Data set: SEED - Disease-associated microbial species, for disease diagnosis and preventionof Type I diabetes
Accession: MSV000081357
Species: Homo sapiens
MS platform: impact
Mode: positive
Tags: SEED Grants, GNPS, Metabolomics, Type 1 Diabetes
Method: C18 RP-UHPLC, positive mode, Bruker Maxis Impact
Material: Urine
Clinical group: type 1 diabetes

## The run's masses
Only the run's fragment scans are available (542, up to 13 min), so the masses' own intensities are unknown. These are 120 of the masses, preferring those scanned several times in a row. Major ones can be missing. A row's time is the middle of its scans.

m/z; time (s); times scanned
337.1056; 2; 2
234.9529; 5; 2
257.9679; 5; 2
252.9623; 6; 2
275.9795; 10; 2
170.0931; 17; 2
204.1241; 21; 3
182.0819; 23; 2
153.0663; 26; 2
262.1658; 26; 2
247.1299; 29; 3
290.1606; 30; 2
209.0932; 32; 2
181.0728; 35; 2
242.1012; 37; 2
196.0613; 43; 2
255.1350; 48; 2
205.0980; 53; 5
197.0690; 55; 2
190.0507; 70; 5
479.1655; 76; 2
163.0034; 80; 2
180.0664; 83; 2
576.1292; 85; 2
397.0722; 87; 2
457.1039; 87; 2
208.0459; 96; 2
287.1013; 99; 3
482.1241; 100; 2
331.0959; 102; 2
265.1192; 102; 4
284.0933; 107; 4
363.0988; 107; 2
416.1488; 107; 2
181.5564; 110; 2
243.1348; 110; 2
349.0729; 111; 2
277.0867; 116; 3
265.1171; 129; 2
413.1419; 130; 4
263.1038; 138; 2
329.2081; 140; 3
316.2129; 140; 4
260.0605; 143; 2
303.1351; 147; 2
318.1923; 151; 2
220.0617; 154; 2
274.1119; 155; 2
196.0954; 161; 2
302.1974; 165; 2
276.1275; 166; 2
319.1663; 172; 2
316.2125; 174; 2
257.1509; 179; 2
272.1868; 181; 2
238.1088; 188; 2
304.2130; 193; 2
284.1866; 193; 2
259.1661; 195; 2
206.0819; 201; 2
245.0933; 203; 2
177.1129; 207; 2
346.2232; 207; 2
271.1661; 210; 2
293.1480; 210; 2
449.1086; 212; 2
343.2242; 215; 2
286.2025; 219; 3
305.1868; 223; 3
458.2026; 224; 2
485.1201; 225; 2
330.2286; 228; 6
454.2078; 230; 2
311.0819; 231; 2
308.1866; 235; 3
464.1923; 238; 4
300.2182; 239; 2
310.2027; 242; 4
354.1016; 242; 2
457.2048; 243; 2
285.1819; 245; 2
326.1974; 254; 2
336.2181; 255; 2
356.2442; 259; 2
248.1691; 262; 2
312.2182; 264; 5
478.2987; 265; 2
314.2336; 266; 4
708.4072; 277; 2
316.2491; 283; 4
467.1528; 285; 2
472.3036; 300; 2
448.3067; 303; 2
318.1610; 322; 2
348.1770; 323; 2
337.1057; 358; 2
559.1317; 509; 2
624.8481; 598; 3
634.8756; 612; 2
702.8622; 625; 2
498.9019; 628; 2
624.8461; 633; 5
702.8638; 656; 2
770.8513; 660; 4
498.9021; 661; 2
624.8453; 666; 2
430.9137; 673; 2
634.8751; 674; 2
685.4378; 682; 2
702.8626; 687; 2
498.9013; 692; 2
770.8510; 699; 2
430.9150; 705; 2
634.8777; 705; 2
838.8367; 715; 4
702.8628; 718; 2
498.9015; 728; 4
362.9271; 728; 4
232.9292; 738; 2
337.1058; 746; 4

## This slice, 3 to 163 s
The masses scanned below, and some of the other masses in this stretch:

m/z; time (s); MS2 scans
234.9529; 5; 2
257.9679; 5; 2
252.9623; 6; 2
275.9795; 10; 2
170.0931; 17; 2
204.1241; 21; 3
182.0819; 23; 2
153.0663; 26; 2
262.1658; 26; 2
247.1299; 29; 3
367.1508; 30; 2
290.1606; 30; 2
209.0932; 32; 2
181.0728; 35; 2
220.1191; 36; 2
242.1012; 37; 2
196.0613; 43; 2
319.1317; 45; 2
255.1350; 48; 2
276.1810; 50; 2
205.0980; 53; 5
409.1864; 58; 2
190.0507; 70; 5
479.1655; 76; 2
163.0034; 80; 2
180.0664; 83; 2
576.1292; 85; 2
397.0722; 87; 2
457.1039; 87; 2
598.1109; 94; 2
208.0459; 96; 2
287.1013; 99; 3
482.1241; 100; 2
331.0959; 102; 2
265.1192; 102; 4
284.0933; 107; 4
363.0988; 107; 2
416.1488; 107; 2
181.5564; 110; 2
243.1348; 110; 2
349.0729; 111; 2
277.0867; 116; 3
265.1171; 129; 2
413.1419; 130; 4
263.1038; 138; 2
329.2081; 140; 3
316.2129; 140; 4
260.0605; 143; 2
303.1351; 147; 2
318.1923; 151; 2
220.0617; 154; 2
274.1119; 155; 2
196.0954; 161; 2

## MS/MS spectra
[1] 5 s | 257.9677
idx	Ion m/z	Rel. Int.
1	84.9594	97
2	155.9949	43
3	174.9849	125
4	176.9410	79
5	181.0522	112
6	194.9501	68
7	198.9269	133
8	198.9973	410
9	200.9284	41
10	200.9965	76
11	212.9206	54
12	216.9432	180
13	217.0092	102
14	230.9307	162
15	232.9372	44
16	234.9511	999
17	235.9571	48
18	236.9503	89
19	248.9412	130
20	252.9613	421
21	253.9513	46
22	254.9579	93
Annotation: Reads as inorganic or metal-containing ion.

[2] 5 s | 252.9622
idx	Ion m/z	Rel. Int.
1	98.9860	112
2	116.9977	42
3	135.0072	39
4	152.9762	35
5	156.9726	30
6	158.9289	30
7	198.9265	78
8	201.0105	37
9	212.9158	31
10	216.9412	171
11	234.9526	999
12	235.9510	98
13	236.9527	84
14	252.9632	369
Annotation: Reads as inorganic or metal-containing ion.

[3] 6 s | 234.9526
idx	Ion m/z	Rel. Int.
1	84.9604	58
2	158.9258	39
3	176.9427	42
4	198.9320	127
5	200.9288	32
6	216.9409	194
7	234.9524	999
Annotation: Reads as inorganic or metal-containing ion.

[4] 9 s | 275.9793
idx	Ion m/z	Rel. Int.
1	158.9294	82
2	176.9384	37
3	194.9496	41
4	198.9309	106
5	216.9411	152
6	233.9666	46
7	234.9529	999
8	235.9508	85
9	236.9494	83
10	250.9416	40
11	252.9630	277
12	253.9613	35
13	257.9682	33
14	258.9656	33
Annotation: Reads as inorganic or metal-containing ion.

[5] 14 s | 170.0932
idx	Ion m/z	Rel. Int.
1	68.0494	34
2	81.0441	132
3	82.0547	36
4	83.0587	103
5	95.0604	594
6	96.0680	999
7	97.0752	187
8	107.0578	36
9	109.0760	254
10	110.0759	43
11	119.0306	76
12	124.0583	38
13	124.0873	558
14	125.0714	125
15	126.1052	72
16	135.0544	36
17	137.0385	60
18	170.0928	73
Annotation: [M+H]+ of C7H11N3O2, probably 3-methylhistidine, Cn1cncc1CC(N)C(=O)O. Likely class: Carboxylic acids and derivatives.
Annotated peaks:
m/z 170.0928 C7H12N3O2+ precursor
m/z 125.0714 C6H9N2O+ (CH3NO lost)
m/z 124.0873 C6H10N3+ (CH2O2 lost)
m/z 109.0760 C6H9N2+ (CH3NO2 lost)
m/z 97.0752 C5H9N2+ from *Cc1cncn1C
m/z 95.0604 C5H7N2+ from *Cc1cncn1C
m/z 81.0441 C4H5N2+ from *c1cncn1C
Possible structures for C7H11N3O2 [M+H]+ (probability):
74% 3-methylhistidine, Cn1cncc1CC(N)C(=O)O
5% 1-Methyl-L-histidine, Cn1cnc(CC(N)C(=O)O)c1
21% not listed

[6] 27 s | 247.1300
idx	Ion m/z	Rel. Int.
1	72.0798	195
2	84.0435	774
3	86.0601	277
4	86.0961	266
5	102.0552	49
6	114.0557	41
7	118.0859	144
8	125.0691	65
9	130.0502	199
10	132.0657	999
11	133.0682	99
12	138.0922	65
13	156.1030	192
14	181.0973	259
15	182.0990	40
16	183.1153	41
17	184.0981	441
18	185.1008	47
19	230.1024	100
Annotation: Likely formula C10H18N2O5 ([M+H]+, ion C10H19N2O5+). A better scan would help confirm this.
Annotated peaks:
m/z 230.1024 C10H16NO5+ (NH3 lost)
m/z 181.0973 C9H13N2O2+
m/z 156.1030 C8H14NO2+ (C2H5NO3 lost)
m/z 138.0922 C8H12NO+
m/z 132.0657 C5H10NO3+
m/z 130.0502 C5H8NO3+
m/z 118.0859 C5H12NO2+
m/z 114.0557 C5H8NO2+
m/z 102.0552 C4H8NO2+
m/z 86.0961 C5H12N+
m/z 86.0601 C4H8NO+
m/z 84.0435 C4H6NO+
Possible structures for C10H18N2O5 [M+H]+ (probability):
10% Asp-Ile, CCC(C)C(NC(=O)C(N)CC(=O)O)C(=O)O
5% beta-Aspartylleucine, CC(C)CC(NC(=O)CC(N)C(=O)O)C(=O)O
4% Leu-Asp, CC(C)CC(N)C(=O)NC(CC(=O)O)C(=O)O
3% beta-Asp-Ile, CCC(C)C(NC(=O)CC(N)C(=O)O)C(=O)O
78% not listed

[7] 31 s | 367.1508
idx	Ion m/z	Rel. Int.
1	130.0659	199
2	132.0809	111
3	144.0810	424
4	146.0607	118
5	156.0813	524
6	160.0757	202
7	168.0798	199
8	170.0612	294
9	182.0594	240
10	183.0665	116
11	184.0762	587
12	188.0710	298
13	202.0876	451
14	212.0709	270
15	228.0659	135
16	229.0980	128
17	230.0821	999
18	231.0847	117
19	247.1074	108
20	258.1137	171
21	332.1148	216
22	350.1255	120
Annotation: The ion at 184.0762 would be the monomer if this is a proton-bound dimer. Low-mass fragments fit 156.0813 C11H10N+, 144.0810 C10H10N+, 132.0809 C9H10N+, 130.0659 C9H8N+.

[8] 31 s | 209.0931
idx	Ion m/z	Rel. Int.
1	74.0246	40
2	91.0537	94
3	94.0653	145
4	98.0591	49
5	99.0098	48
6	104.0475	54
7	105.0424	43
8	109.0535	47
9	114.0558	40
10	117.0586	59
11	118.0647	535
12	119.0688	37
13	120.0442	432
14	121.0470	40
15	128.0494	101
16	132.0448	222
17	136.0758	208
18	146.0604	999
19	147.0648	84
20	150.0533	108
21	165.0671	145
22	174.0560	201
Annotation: Level 2: Kynurenine | C10H12N2O3 | [M+H]+ | Nc1ccccc1C(=O)CC(N)C(=O)O. Class: Organic oxygen compounds > Organooxygen compounds.
Annotated peaks:
m/z 174.0560 C10H8NO2+ (H2O + NH3 lost)
m/z 146.0604 C9H8NO+ (CH5NO2 lost)
m/z 136.0758 C8H10NO+ from *CC(=O)c1ccccc1N
m/z 132.0448 C8H6NO+ (C2H7NO2 lost)
m/z 128.0494 C9H6N+
m/z 120.0442 C7H6NO+ from *C(=O)c1ccccc1N
m/z 118.0647 C8H8N+ (C2H5NO3 lost)
m/z 94.0653 C6H8N+ from *c1ccccc1N
m/z 91.0537 C7H7+

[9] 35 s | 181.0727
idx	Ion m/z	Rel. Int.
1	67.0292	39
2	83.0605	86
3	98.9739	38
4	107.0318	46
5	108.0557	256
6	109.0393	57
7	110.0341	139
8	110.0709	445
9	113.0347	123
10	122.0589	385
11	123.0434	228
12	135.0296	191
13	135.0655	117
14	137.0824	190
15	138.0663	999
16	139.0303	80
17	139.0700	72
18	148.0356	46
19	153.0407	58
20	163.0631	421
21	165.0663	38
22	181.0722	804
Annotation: [M+H]+ of C7H8N4O2, probably Theobromine, Cn1cnc2c1c(=O)[nH]c(=O)n2C. Likely class: Imidazopyrimidines.
Annotated peaks:
m/z 181.0722 C7H9N4O2+ precursor
m/z 153.0407 C5H5N4O2+ (C2H4 lost)
m/z 138.0663 C6H8N3O+ (HNCO lost)
m/z 137.0824 C6H9N4+ (CO2 lost)
m/z 135.0296 C5H3N4O+ (C2H6O lost)
m/z 122.0589 C5H6N4+•
m/z 113.0347 C4H5N2O2+ (C3H4N2 lost)
m/z 110.0709 C5H8N3+ (C2HNO2 lost)
m/z 110.0341 C4H4N3O+ (C3H5NO lost)
m/z 109.0393 C5H5N2O+ (C2H4N2O lost)
m/z 108.0557 C5H6N3+ (C2H3NO2 lost)
m/z 83.0605 C4H7N2+ (C3H2N2O2 lost)
Possible structures for C7H8N4O2 [M+H]+ (probability):
88% Theobromine, Cn1cnc2c1c(=O)[nH]c(=O)n2C
12% not listed

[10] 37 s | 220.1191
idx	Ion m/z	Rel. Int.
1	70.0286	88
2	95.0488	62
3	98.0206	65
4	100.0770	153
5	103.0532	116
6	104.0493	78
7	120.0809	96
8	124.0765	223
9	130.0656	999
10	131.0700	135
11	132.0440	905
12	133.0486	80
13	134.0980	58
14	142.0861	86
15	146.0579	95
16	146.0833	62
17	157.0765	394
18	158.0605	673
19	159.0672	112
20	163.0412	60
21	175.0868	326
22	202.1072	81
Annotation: [M+H]+ of C9H17NO5, probably pantothenic acid, CC(C)(CO)C(O)C(=O)NCCC(=O)O.
Annotated peaks:
m/z 202.1072 C9H16NO4+ (H2O lost)
m/z 142.0861 C7H12NO2+ (C2H6O3 lost)
m/z 132.0440 C8H6NO+
m/z 130.0656 C9H8N+
m/z 124.0765 C7H10NO+
m/z 120.0809 C8H10N+
m/z 104.0493 C7H6N+
m/z 95.0488 C6H7O+
m/z 70.0286 C3H4NO+
Possible structures for C9H17NO5 [M+H]+ (probability):
80% pantothenic acid, CC(C)(CO)C(O)C(=O)NCCC(=O)O
3% 3-[(2,4-dihydroxy-4-methylpentanoyl)amino]propanoic acid, CC(C)(O)CC(O)C(=O)NCCC(=O)O
17% not listed

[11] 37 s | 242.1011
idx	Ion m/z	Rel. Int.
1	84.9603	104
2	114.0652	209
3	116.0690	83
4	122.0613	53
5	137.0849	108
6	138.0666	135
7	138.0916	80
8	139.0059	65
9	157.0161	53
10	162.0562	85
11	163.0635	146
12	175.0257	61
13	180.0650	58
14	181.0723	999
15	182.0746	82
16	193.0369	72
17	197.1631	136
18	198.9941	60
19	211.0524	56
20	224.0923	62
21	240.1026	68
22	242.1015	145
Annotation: Elutes with scan 10, and together they fit one molecule, C9H17NO5, as [M+H]+ there and [M+Na]+ here. That would make the ion C9H17NNaO5+.

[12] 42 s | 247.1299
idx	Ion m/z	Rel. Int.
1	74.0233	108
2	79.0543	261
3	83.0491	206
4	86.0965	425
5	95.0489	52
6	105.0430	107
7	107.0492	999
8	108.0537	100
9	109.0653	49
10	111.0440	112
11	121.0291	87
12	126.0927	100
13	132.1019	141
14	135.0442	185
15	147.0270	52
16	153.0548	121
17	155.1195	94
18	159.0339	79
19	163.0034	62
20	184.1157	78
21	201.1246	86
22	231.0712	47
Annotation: Likely formula C10H18N2O5 ([M+H]+, ion C10H19N2O5+).
Annotated peaks:
m/z 153.0548 C8H9O3+
m/z 135.0442 C8H7O2+
m/z 132.1019 C6H14NO2+
m/z 121.0291 C7H5O2+
m/z 111.0440 C6H7O2+
m/z 109.0653 C7H9O+
m/z 107.0492 C7H7O+
m/z 95.0489 C6H7O+
m/z 86.0965 C5H12N+
m/z 83.0491 C5H7O+
m/z 79.0543 C6H7+
m/z 74.0233 C2H4NO2+

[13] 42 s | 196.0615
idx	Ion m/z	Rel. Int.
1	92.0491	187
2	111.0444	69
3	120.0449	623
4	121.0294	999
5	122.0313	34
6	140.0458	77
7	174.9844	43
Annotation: Likely formula C9H9NO4 ([M+H]+, ion C9H10NO4+). A better scan would help confirm this.
Annotated peaks:
m/z 121.0294 C7H5O2+ (C2H5NO2 lost)
m/z 120.0449 C7H6NO+ (C2H4O3 lost)
m/z 111.0444 C6H7O2+ (C3H3NO2 lost)
m/z 92.0491 C6H6N+
Possible structures for C9H9NO4 [M+H]+ (probability):
9% 4-Hydroxyhippuric acid, O=C(O)CNC(=O)c1ccc(O)cc1
8% salamidacetic acid, NC(=O)c1ccccc1OCC(=O)O
5% m-Hydroxyhippuric acid, O=C(O)CNC(=O)c1cccc(O)c1
78% not listed

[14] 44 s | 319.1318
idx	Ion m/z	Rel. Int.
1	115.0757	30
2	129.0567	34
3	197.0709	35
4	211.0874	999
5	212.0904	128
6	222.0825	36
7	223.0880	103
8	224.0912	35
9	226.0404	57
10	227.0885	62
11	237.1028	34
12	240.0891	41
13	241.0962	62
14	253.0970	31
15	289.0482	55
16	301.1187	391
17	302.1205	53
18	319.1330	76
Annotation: No confident match or formula.

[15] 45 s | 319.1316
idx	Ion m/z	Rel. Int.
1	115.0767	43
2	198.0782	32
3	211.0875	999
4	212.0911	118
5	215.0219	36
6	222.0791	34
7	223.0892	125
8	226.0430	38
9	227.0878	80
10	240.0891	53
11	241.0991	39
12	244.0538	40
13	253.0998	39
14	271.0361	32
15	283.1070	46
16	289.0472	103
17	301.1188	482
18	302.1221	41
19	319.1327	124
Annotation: Unassigned.

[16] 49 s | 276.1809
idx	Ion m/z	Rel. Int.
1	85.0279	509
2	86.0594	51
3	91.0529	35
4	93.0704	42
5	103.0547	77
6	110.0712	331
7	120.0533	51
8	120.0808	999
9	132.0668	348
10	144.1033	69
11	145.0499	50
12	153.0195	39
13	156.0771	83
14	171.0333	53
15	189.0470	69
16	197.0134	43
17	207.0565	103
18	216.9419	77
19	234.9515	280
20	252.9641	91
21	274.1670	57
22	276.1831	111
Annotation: A weak lead: CAR 6:0;O, C13H25NO5, [M+H]+. A better scan would help confirm this.
Annotated peaks:
m/z 276.1831 C13H26NO5+ precursor
m/z 145.0499 C6H9O4+
m/z 120.0808 C8H10N+
m/z 103.0547 C8H7+
m/z 93.0704 C7H9+
m/z 86.0594 C4H8NO+
m/z 85.0279 C4H5O2+

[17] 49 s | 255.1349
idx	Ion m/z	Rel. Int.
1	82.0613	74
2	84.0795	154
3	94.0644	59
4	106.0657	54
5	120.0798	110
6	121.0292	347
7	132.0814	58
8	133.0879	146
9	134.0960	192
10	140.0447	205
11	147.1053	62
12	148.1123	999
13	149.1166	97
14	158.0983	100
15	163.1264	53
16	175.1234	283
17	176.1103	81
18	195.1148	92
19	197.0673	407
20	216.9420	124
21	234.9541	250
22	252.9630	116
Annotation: Tentative composition C12H19N2O4+. A better scan would help confirm this.
Annotated peaks:
m/z 175.1234 C11H15N2+ (CH4O4 lost)
m/z 148.1123 C10H14N+
m/z 134.0960 C9H12N+
m/z 133.0879 C9H11N+•
m/z 132.0814 C9H10N+
m/z 121.0292 C7H5O2+
m/z 106.0657 C7H8N+
m/z 94.0644 C6H8N+

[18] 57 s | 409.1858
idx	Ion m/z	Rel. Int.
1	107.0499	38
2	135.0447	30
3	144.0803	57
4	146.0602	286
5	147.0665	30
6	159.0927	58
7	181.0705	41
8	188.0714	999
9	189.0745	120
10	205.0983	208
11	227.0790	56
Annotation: Ion formula C22H25N4O4+; adduct and structure open. Likely class: Indoles and derivatives.
Annotated peaks:
m/z 205.0983 C11H13N2O2+
m/z 188.0714 C11H10NO2+
m/z 159.0927 C10H11N2+
m/z 146.0602 C9H8NO+
m/z 144.0803 C10H10N+

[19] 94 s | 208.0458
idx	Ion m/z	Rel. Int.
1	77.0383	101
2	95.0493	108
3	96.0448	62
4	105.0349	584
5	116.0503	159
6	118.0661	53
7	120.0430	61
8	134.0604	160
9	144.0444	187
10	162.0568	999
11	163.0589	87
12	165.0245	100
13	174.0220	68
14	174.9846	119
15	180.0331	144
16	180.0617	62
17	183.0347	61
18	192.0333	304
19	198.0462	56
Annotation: Not annotated.

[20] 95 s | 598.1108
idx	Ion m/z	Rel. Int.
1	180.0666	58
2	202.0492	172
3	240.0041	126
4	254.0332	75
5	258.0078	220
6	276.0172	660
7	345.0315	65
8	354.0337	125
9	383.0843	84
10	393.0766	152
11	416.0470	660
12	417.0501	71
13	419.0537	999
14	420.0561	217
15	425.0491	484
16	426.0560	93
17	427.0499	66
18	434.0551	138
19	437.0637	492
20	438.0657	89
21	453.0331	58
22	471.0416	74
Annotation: Formula candidates: C21H30NO15P2+, score 0.13.

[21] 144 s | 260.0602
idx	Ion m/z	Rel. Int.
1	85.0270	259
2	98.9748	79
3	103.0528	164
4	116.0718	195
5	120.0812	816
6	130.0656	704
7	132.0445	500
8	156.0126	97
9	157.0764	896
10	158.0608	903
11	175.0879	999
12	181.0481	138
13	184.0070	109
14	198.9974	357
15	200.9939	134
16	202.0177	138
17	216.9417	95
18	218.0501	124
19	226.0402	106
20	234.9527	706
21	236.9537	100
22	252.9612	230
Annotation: Low-mass fragments fit 157.0764 C10H9N2+, 130.0656 C9H8N+, 120.0812 C8H10N+.

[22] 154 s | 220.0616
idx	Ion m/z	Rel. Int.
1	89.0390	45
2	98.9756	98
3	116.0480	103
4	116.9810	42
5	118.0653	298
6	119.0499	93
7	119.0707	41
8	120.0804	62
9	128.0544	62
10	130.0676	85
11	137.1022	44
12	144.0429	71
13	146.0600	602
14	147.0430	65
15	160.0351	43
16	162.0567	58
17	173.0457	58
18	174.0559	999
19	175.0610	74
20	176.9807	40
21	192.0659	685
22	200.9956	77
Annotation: Likely formula C11H9NO4 ([M+H]+, ion C11H10NO4+).
Annotated peaks:
m/z 192.0659 C10H10NO3+ (CO lost)
m/z 174.0559 C10H8NO2+ (CH2O2 lost)
m/z 146.0600 C9H8NO+ (C2H2O3 lost)
m/z 120.0804 C8H10N+ (C3O4 lost)
m/z 119.0499 C8H7O+
m/z 118.0653 C8H8N+
m/z 89.0390 C7H5+
Possible structures for C11H9NO4 [M+H]+ (probability):
40% 4-hydroxy-8-methoxyquinoline-2-carboxylic acid, COc1cccc2c(O)cc(C(=O)O)nc12
4% 2-(8-hydroxy-4-oxo-1H-quinolin-2-yl)acetic acid, O=C(O)Cc1cc(=O)c2cccc(O)c2[nH]1
56% not listed

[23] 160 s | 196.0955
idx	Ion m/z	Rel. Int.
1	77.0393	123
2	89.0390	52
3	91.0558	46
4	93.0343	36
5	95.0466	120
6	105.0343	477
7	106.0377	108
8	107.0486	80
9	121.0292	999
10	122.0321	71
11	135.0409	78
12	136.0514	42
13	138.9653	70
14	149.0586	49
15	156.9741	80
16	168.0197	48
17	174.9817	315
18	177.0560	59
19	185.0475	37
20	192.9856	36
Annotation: Low-mass fragments fit 89.0390 C7H5+.

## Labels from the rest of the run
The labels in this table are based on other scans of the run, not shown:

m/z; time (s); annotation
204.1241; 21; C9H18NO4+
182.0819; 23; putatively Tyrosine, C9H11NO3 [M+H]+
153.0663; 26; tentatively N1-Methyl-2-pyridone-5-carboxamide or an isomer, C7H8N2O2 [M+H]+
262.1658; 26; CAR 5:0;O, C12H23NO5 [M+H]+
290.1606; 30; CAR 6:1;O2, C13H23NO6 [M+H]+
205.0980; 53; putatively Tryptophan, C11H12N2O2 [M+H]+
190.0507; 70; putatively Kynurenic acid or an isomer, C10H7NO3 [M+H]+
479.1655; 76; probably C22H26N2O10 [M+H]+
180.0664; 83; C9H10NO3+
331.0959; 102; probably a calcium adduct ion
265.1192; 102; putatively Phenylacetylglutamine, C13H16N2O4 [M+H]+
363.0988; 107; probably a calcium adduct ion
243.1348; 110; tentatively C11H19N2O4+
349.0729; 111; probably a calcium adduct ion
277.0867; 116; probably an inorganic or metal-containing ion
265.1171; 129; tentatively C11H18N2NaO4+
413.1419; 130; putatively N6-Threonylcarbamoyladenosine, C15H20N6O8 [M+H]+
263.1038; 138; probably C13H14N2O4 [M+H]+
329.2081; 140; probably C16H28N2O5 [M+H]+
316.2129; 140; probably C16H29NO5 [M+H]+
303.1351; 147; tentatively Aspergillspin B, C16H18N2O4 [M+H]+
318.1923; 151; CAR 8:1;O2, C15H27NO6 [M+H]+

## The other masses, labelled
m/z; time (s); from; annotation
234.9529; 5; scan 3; probably an inorganic or metal-containing ion
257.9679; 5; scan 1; probably an inorganic or metal-containing ion
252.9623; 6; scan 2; probably an inorganic or metal-containing ion
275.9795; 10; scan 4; probably an inorganic or metal-containing ion
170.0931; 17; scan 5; likely 3-methylhistidine, C7H11N3O2 [M+H]+
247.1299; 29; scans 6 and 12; probably C10H18N2O5 [M+H]+
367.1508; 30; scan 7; unassigned
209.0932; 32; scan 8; putatively Kynurenine, C10H12N2O3 [M+H]+
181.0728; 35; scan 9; likely Theobromine, C7H8N4O2 [M+H]+
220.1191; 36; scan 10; likely pantothenic acid, C9H17NO5 [M+H]+
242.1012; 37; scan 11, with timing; probably [M+Na]+ of the molecule that gives 220.1191 (likely pantothenic acid)
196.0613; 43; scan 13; probably C9H9NO4 [M+H]+
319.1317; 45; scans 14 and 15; unassigned
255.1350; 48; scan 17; tentatively C12H19N2O4+
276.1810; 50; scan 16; tentatively CAR 6:0;O, C13H25NO5 [M+H]+
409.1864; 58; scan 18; C22H25N4O4+
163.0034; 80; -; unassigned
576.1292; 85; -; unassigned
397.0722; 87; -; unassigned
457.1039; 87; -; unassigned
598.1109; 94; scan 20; unassigned
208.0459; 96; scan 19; unassigned
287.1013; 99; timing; probably [M+Na]+ of the molecule that gives 265.1192 (putatively Phenylacetylglutamine)
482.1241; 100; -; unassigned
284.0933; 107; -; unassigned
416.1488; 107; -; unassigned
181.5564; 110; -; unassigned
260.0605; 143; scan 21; unassigned
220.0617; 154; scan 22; probably C11H9NO4 [M+H]+
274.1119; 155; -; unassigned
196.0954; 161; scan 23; unassigned

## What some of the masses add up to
- At 36 s, 2 masses probably come from one molecule, likely pantothenic acid (C9H17NO5): 220.1191 [M+H]+ and 242.1012 [M+Na]+.
- At 102 s, 2 masses probably come from one molecule, putatively Phenylacetylglutamine (C13H16N2O4): 265.1192 [M+H]+ and 287.1013 [M+Na]+.